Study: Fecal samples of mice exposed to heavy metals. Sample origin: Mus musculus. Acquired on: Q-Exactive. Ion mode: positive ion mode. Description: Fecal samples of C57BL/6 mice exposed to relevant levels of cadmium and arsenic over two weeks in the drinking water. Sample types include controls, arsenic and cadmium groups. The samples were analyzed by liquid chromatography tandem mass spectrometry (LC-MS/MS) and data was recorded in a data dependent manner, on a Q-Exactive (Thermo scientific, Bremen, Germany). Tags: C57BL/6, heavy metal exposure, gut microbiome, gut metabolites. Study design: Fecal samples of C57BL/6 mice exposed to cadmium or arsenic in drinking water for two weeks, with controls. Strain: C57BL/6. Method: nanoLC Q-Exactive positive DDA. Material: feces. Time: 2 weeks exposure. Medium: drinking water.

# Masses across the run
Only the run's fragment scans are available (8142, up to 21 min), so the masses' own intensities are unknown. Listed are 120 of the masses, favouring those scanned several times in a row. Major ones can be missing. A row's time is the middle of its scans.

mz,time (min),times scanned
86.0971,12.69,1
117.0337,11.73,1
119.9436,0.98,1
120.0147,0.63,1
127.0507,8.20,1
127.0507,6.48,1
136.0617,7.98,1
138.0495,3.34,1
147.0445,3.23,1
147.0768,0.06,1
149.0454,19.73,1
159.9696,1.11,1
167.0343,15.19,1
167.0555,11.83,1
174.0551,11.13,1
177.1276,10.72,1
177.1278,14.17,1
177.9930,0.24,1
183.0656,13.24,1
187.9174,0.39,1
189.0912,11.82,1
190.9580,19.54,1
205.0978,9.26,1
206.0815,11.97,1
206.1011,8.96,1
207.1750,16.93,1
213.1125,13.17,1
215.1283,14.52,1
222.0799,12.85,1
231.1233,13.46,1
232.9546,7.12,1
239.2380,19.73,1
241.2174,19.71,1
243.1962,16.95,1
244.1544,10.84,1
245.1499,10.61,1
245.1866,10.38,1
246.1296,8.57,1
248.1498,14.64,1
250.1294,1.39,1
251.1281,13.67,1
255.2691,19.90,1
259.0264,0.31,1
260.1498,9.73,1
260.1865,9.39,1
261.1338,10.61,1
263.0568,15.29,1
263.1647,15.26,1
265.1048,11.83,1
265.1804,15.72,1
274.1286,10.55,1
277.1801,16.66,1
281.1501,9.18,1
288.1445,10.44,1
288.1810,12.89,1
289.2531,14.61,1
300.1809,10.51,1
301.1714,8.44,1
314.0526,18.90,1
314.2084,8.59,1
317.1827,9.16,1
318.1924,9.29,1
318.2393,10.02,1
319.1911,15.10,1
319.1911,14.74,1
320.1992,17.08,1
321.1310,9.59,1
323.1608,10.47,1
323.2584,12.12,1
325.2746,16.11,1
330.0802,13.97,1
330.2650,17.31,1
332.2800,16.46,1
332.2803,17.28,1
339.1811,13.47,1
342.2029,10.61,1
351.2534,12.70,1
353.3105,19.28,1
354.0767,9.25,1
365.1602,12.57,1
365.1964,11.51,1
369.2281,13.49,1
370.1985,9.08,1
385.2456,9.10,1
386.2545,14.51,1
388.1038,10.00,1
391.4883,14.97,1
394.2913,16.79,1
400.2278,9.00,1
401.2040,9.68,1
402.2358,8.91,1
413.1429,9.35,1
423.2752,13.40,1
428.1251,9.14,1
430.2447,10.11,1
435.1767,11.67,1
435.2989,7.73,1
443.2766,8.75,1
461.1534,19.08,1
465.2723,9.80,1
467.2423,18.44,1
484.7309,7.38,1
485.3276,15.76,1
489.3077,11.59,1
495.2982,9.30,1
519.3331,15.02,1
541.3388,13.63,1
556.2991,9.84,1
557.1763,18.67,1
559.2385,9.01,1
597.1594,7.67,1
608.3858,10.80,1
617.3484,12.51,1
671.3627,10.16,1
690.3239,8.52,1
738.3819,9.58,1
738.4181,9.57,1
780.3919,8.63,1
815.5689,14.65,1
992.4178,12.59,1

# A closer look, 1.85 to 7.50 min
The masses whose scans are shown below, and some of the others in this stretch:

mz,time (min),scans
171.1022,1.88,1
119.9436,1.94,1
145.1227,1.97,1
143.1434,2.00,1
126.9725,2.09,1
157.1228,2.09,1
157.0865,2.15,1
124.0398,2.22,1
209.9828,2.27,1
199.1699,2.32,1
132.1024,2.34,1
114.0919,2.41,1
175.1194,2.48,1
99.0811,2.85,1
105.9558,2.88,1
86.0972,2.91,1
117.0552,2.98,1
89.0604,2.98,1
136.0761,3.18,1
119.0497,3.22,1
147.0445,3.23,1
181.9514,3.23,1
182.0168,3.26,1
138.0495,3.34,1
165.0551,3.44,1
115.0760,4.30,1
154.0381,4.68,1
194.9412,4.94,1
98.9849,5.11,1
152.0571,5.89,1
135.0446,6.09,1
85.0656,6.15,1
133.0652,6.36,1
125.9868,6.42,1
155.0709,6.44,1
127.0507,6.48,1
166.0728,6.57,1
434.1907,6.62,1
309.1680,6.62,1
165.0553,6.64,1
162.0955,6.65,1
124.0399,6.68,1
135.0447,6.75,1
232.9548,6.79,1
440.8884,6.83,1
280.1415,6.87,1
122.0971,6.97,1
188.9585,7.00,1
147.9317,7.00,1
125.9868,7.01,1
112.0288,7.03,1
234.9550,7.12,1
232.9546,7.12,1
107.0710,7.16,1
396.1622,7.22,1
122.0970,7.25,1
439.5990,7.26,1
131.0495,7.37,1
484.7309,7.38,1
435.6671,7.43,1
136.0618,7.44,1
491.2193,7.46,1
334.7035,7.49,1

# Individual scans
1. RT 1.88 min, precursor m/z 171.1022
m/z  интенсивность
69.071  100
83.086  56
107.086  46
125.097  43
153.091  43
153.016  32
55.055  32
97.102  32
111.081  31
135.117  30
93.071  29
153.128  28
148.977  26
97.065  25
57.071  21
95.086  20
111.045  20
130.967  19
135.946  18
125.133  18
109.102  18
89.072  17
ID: The ion is C9H15O3+.
Assigned peaks:
- 55.055: C4H7+
- 57.071: C4H9+
- 69.071: C5H9+
- 83.086: C6H11+ (C3H4O3 lost)
- 93.071: C7H9+ (C2H6O3 lost)
- 95.086: C7H11+ (C2H4O3 lost)
- 97.065: C6H9O+ (C3H6O2 lost)
- 97.102: C7H13+ (C2H2O3 lost)
- 107.086: C8H11+ (CH2O2 + H2O lost)
- 109.102: C8H13+ (CH2O3 lost)
- 111.045: C6H7O2+ (C3H8O lost)
- 111.081: C7H11O+ (C2H4O2 lost)
- 125.097: C8H13O+ (CH2O2 lost)
- 153.091: C9H13O2+ (H2O lost)

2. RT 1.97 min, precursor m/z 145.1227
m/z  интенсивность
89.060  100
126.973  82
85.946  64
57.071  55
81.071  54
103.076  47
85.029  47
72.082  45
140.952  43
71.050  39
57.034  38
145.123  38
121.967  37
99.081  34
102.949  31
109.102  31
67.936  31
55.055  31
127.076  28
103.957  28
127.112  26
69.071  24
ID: The ion is C8H17O2+.
Assigned peaks:
- 55.055: C4H7+ (C4H10O2 lost)
- 57.034: C3H5O+ (C5H12O lost)
- 57.071: C4H9+ (C4H8O2 lost)
- 69.071: C5H9+ (C3H8O2 lost)
- 71.050: C4H7O+ (C4H10O lost)
- 81.071: C6H9+
- 99.081: C6H11O+ (C2H6O lost)
- 103.076: C5H11O2+ (C3H6 lost)
- 109.102: C8H13+ (2 H2O lost)
- 127.112: C8H15O+ (H2O lost)
- 145.123: C8H17O2+ (precursor)

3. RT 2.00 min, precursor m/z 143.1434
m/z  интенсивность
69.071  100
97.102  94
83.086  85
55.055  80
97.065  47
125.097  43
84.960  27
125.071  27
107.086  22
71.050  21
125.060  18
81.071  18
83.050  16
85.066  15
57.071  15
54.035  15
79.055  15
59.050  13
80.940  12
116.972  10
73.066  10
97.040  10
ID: Likely formula C9H18O ([M+H]+, ion C9H19O+).
Assigned peaks:
- 55.055: C4H7+ (C5H12O lost)
- 57.071: C4H9+ (C5H10O lost)
- 59.050: C3H7O+ (C6H12 lost)
- 69.071: C5H9+ (C4H10O lost)
- 71.050: C4H7O+ (C5H12 lost)
- 73.066: C4H9O+ (C5H10 lost)
- 81.071: C6H9+
- 83.086: C6H11+ (C3H8O lost)
- 85.066: C5H9O+ (C4H10 lost)
- 97.102: C7H13+ (C2H6O lost)

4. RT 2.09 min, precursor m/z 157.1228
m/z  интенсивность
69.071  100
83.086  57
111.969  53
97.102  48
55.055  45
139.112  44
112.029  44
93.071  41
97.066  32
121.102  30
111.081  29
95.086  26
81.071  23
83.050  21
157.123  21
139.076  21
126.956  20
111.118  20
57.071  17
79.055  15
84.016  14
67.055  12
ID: Likely formula C9H16O2 ([M+H]+, ion C9H17O2+).
Assigned peaks:
- 55.055: C4H7+
- 57.071: C4H9+
- 67.055: C5H7+ (C4H10O2 lost)
- 69.071: C5H9+ (C4H8O2 lost)
- 79.055: C6H7+
- 81.071: C6H9+ (C3H8O2 lost)
- 83.050: C5H7O+ (C4H10O lost)
- 83.086: C6H11+ (C3H6O2 lost)
- 93.071: C7H9+
- 95.086: C7H11+ (C2H6O2 lost)
- 97.066: C6H9O+ (C3H8O lost)
- 97.102: C7H13+ (C2H4O2 lost)
- 111.081: C7H11O+ (C2H6O lost)
- 111.118: C8H15+ (CH2O2 lost)
- 121.102: C9H13+ (2 H2O lost)
- 139.112: C9H15O+ (H2O lost)
- 157.123: C9H17O2+ (precursor)
Candidates for C9H16O2 [M+H]+, with the chance of each:
- Hept-trans-2-en-1-yl acetate, CCCCC=CCOC(C)=O: 6%
- hex-2-en-1-yl propanoate, CCCC=CCOC(=O)CC: 5%
- Delta-nonalactone, CCCCC1CCCC(=O)O1: 5%
- Allyl hexanoate, C=CCOC(=O)CCCCC: 3%
- other: 81%

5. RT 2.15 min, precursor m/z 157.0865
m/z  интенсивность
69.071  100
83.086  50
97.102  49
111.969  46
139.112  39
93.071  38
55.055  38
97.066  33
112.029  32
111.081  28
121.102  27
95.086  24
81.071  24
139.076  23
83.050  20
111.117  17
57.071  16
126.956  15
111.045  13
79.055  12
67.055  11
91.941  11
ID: The ion is C8H13O3+.
Assigned peaks:
- 55.055: C4H7+
- 57.071: C4H9+
- 67.055: C5H7+ (C3H6O3 lost)
- 69.071: C5H9+ (C3H4O3 lost)
- 79.055: C6H7+ (C2H6O3 lost)
- 81.071: C6H9+ (C2H4O3 lost)
- 83.050: C5H7O+ (C3H6O2 lost)
- 83.086: C6H11+ (C2H2O3 lost)
- 93.071: C7H9+ (CH2O2 + H2O lost)
- 95.086: C7H11+ (CH2O3 lost)
- 97.066: C6H9O+ (C2H4O2 lost)
- 111.045: C6H7O2+ (C2H6O lost)
- 111.081: C7H11O+ (CH2O2 lost)
- 139.076: C8H11O2+ (H2O lost)

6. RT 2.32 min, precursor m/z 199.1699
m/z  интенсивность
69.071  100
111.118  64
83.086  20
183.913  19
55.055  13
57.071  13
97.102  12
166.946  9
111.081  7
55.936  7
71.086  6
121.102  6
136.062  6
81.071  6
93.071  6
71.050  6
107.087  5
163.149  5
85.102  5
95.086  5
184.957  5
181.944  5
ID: The ion is C12H23O2+.
Assigned peaks:
- 55.055: C4H7+
- 57.071: C4H9+
- 69.071: C5H9+
- 71.050: C4H7O+
- 71.086: C5H11+
- 81.071: C6H9+
- 83.086: C6H11+
- 85.102: C6H13+
- 93.071: C7H9+
- 95.086: C7H11+
- 97.102: C7H13+
- 107.087: C8H11+
- 111.081: C7H11O+ (C5H12O lost)
- 111.118: C8H15+ (C4H8O2 lost)
- 121.102: C9H13+
- 163.149: C12H19+ (2 H2O lost)

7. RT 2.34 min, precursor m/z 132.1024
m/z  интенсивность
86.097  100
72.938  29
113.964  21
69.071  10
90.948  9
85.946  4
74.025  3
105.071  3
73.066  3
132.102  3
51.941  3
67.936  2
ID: Likely formula C6H13NO2 ([M+H]+, ion C6H14NO2+). Likely class: Carboxylic acids and derivatives.
Assigned peaks:
- 69.071: C5H9+ (CH5NO2 lost)
- 86.097: C5H12N+ (CH2O2 lost)
- 132.102: C6H14NO2+ (precursor)
Candidates for C6H13NO2 [M+H]+, with the chance of each:
- Leucine, CC(C)CC(N)C(=O)O: 25%
- Isoleucine, CCC(C)C(N)C(=O)O: 11%
- Norleucine, CCCCC(N)C(=O)O: 3%
- other: 61%

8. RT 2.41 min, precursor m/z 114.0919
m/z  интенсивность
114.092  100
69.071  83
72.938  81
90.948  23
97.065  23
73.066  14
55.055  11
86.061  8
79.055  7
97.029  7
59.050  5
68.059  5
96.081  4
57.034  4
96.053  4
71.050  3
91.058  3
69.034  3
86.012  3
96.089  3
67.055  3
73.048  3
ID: The ion is C6H12NO+.
Assigned peaks:
- 55.055: C4H7+ (C2H5NO lost)
- 57.034: C3H5O+ (C3H7N lost)
- 59.050: C3H7O+ (C3H5N lost)
- 69.071: C5H9+ (CH3NO lost)
- 71.050: C4H7O+ (C2H5N lost)
- 73.066: C4H9O+ (C2H3N lost)
- 79.055: C6H7+ (H2O + NH3 lost)
- 86.061: C4H8NO+ (C2H4 lost)
- 96.081: C6H10N+ (H2O lost)
- 97.065: C6H9O+ (NH3 lost)
- 114.092: C6H12NO+ (precursor)

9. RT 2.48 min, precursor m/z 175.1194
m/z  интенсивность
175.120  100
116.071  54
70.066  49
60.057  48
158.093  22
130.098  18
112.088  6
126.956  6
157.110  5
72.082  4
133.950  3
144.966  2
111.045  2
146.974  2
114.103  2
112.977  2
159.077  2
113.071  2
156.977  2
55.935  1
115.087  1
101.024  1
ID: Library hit: Arginine; C6H14N4O2; [M+H]+; C(N)(CCCNC(=N)N)C(=O)O.
Assigned peaks:
- 70.066: C4H8N+
- 72.082: C4H10N+
- 112.088: C5H10N3+ (CH5NO2 lost)
- 113.071: C5H9N2O+ (CH6N2O lost)
- 114.103: C5H12N3+ (CH3NO2 lost)
- 115.087: C5H11N2O+ (CH4N2O lost)
- 116.071: C5H10NO2+ (piece *CCCC(N)C(=O)O)
- 130.098: C5H12N3O+ (CH3NO lost)
- 157.110: C6H13N4O+ (H2O lost)
- 158.093: C6H12N3O2+ (NH3 lost)
- 175.120: C6H15N4O2+ (precursor)

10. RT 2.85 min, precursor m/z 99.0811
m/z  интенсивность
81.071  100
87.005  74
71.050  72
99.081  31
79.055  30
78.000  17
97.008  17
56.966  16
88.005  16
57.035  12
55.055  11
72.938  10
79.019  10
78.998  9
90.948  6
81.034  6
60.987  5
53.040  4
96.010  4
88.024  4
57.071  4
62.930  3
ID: The ion is C6H11O+.
Assigned peaks:
- 53.040: C4H5+ (C2H6O lost)
- 55.055: C4H7+ (C2H4O lost)
- 57.035: C3H5O+ (C3H6 lost)
- 71.050: C4H7O+ (C2H4 lost)
- 81.071: C6H9+ (H2O lost)
- 99.081: C6H11O+ (precursor)

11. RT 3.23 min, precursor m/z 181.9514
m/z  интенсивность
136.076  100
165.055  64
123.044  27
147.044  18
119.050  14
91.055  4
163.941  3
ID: Likely inorganic or metal-containing ion. This scan alone may not settle the call.

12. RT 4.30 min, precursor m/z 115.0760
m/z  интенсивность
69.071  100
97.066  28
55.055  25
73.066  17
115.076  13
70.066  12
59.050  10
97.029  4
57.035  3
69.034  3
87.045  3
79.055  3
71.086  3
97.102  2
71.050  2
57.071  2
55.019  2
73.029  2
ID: Neutral losses: H2O to 97.066, C2H2O to 73.066, CH2O2 to 69.071, C2H4O2 to 55.055. Small ions: 97.066 C6H9O+, 73.066 C4H9O+, 70.066 C4H8N+, 69.071 C5H9+, 59.050 C3H7O+, 55.055 C4H7+.

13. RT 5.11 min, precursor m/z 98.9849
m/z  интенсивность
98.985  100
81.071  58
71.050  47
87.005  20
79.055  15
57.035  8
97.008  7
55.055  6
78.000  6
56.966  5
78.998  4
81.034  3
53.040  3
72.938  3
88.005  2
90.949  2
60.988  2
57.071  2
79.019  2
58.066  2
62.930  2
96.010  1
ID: No annotation.

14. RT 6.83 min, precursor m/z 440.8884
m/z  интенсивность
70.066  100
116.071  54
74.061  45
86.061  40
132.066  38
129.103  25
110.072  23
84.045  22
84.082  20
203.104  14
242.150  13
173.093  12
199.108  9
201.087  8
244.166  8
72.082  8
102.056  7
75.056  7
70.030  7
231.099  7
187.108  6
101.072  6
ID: Small ions: 173.093 C7H13N2O3+, 132.066 C5H10NO3+, 129.103 C6H13N2O+, 116.071 C5H10NO2+, 110.072 C5H8N3+, 102.056 C4H8NO2+, 101.072 C4H9N2O+, 86.061 C4H8NO+, 84.082 C5H10N+, 84.045 C4H6NO+, 75.056 C2H7N2O+, 74.061 C3H8NO+, 72.082 C4H10N+, 70.066 C4H8N+, 70.030 C3H4NO+. Commonly read as 110.072 (histidine immonium), 84.082 (lysine or pipecolate immonium), 84.045 (glutamate or glutamine fragment), though other structures fit.

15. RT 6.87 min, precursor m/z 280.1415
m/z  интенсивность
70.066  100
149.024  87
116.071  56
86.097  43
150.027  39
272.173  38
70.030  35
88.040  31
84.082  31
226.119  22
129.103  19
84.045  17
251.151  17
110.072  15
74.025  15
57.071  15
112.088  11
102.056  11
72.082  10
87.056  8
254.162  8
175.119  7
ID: Formula candidates: C12H18N5O3+, score 0.35. Small ions: 129.103 C6H13N2O+, 116.071 C5H10NO2+, 112.088 C5H10N3+, 110.072 C5H8N3+, 102.056 C4H8NO2+, 88.040 C3H6NO2+, 87.056 C3H7N2O+, 86.097 C5H12N+, 84.082 C5H10N+, 84.045 C4H6NO+, 74.025 C2H4NO2+, 72.082 C4H10N+, 70.066 C4H8N+, 70.030 C3H4NO+, 57.071 C4H9+. Commonly read as 110.072 (histidine immonium), 86.097 (leucine or isoleucine immonium), 84.082 (lysine or pipecolate immonium), though other structures fit.

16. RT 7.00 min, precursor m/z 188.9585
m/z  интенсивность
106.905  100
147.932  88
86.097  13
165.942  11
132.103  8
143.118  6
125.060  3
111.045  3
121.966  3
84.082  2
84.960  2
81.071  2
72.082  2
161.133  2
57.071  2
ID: Likely inorganic or metal-containing ion.

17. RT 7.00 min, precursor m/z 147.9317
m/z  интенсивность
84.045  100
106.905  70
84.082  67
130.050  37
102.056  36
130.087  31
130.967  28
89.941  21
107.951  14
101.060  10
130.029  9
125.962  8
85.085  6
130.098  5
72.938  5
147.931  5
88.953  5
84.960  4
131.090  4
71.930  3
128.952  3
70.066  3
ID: Not annotated.

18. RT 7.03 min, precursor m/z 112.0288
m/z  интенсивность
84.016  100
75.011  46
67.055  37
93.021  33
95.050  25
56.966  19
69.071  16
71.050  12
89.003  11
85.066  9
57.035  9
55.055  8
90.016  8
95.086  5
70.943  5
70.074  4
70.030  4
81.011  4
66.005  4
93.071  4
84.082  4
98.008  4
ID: Not annotated.

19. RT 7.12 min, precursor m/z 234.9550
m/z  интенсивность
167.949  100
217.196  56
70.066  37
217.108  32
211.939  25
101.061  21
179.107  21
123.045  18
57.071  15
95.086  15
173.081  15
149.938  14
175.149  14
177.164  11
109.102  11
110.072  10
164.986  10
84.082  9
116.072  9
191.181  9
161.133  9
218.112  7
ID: Probably not a sample metabolite as such: iron adduct ion, FeC6H6NO4Na+.

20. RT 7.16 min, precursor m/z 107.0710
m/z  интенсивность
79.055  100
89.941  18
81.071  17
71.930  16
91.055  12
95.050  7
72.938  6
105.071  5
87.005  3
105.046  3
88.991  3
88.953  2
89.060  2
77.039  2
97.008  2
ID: Ion formula probably C4H11O3+. This spectrum alone may not be enough to confirm it. Some main peaks are unassigned, so the spectrum may be mixed.

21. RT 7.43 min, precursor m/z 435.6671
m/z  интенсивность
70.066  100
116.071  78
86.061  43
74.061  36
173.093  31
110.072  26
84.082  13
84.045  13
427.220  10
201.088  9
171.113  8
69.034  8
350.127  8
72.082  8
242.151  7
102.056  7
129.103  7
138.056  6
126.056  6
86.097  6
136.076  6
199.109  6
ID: Small ions: 173.093 C7H13N2O3+, 138.056 C7H8NO2+, 126.056 C6H8NO2+, 116.071 C5H10NO2+, 110.072 C5H8N3+, 102.056 C4H8NO2+, 86.097 C5H12N+, 86.061 C4H8NO+, 84.082 C5H10N+, 84.045 C4H6NO+, 74.061 C3H8NO+, 72.082 C4H10N+, 70.066 C4H8N+, 69.034 C4H5O+. Commonly read as 110.072 (histidine immonium), 70.066 (proline immonium), though other structures fit.

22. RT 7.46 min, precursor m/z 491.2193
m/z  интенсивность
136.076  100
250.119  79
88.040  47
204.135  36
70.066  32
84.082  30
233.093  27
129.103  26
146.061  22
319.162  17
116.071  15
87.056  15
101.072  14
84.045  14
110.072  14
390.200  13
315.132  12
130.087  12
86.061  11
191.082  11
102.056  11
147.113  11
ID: Small ions: 147.113 C6H15N2O2+, 130.087 C6H12NO2+, 116.071 C5H10NO2+, 110.072 C5H8N3+, 102.056 C4H8NO2+, 101.072 C4H9N2O+, 88.040 C3H6NO2+, 87.056 C3H7N2O+, 86.061 C4H8NO+, 84.082 C5H10N+, 84.045 C4H6NO+, 70.066 C4H8N+. Commonly read as 84.082 (lysine or pipecolate immonium), 70.066 (proline immonium), though other structures fit.

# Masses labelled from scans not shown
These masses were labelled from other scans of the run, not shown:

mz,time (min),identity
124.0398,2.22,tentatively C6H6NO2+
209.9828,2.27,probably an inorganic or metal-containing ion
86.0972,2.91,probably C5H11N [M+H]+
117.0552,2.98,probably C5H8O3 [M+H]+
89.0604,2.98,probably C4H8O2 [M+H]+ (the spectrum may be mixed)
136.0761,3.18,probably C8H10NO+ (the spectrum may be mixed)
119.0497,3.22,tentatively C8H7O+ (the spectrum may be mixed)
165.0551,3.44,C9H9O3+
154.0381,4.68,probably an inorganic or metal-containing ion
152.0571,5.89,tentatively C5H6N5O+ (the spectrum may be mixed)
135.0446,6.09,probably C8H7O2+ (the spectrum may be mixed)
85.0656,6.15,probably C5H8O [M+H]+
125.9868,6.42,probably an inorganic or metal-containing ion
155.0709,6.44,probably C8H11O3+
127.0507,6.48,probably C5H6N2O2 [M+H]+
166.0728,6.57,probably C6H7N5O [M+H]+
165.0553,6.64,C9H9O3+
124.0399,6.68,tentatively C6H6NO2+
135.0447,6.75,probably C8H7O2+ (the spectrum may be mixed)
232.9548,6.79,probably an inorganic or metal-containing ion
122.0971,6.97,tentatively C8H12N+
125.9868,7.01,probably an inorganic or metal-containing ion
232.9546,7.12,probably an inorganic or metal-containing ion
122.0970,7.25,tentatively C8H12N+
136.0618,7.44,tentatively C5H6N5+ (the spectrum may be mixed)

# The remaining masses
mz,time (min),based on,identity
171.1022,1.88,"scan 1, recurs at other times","C9H15O3+ (perhaps background, or a peak's tail)"
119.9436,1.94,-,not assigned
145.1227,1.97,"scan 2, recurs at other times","C8H17O2+ (perhaps background, or a peak's tail)"
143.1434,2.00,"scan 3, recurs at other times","probably C9H18O [M+H]+ (perhaps background, or a peak's tail)"
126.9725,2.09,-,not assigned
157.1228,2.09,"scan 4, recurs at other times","probably C9H16O2 [M+H]+ (perhaps background, or a peak's tail)"
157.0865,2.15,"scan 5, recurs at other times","C8H13O3+ (perhaps background, or a peak's tail)"
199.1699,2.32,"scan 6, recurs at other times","C12H23O2+ (perhaps background, or a peak's tail)"
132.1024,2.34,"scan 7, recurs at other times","probably C6H13NO2 [M+H]+ (perhaps background, or a peak's tail)"
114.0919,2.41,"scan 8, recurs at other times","C6H12NO+ (perhaps background, or a peak's tail)"
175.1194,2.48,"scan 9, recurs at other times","putatively Arginine, C6H14N4O2 [M+H]+ (perhaps background, or a peak's tail)"
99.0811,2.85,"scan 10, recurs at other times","C6H11O+ (perhaps background, or a peak's tail)"
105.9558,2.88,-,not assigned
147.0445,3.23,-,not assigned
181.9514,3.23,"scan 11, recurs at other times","probably an inorganic or metal-containing ion (perhaps background, or a peak's tail)"
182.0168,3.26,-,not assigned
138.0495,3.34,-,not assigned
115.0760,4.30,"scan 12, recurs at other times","not assigned (perhaps background, or a peak's tail)"
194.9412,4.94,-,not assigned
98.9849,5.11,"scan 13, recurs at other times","not assigned (perhaps background, or a peak's tail)"
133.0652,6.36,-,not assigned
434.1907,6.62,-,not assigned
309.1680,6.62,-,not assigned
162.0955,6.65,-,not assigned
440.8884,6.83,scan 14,not assigned
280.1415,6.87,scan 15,not assigned
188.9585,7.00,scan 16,probably an inorganic or metal-containing ion
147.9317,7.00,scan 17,not assigned
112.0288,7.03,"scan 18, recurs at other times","not assigned (perhaps background, or a peak's tail)"
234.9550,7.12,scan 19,probably an iron adduct ion
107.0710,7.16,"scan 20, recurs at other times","tentatively C4H11O3+ (the spectrum may be mixed) (perhaps background, or a peak's tail)"
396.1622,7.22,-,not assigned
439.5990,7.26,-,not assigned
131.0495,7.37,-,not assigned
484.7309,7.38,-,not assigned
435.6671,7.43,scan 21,not assigned
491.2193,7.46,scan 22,not assigned
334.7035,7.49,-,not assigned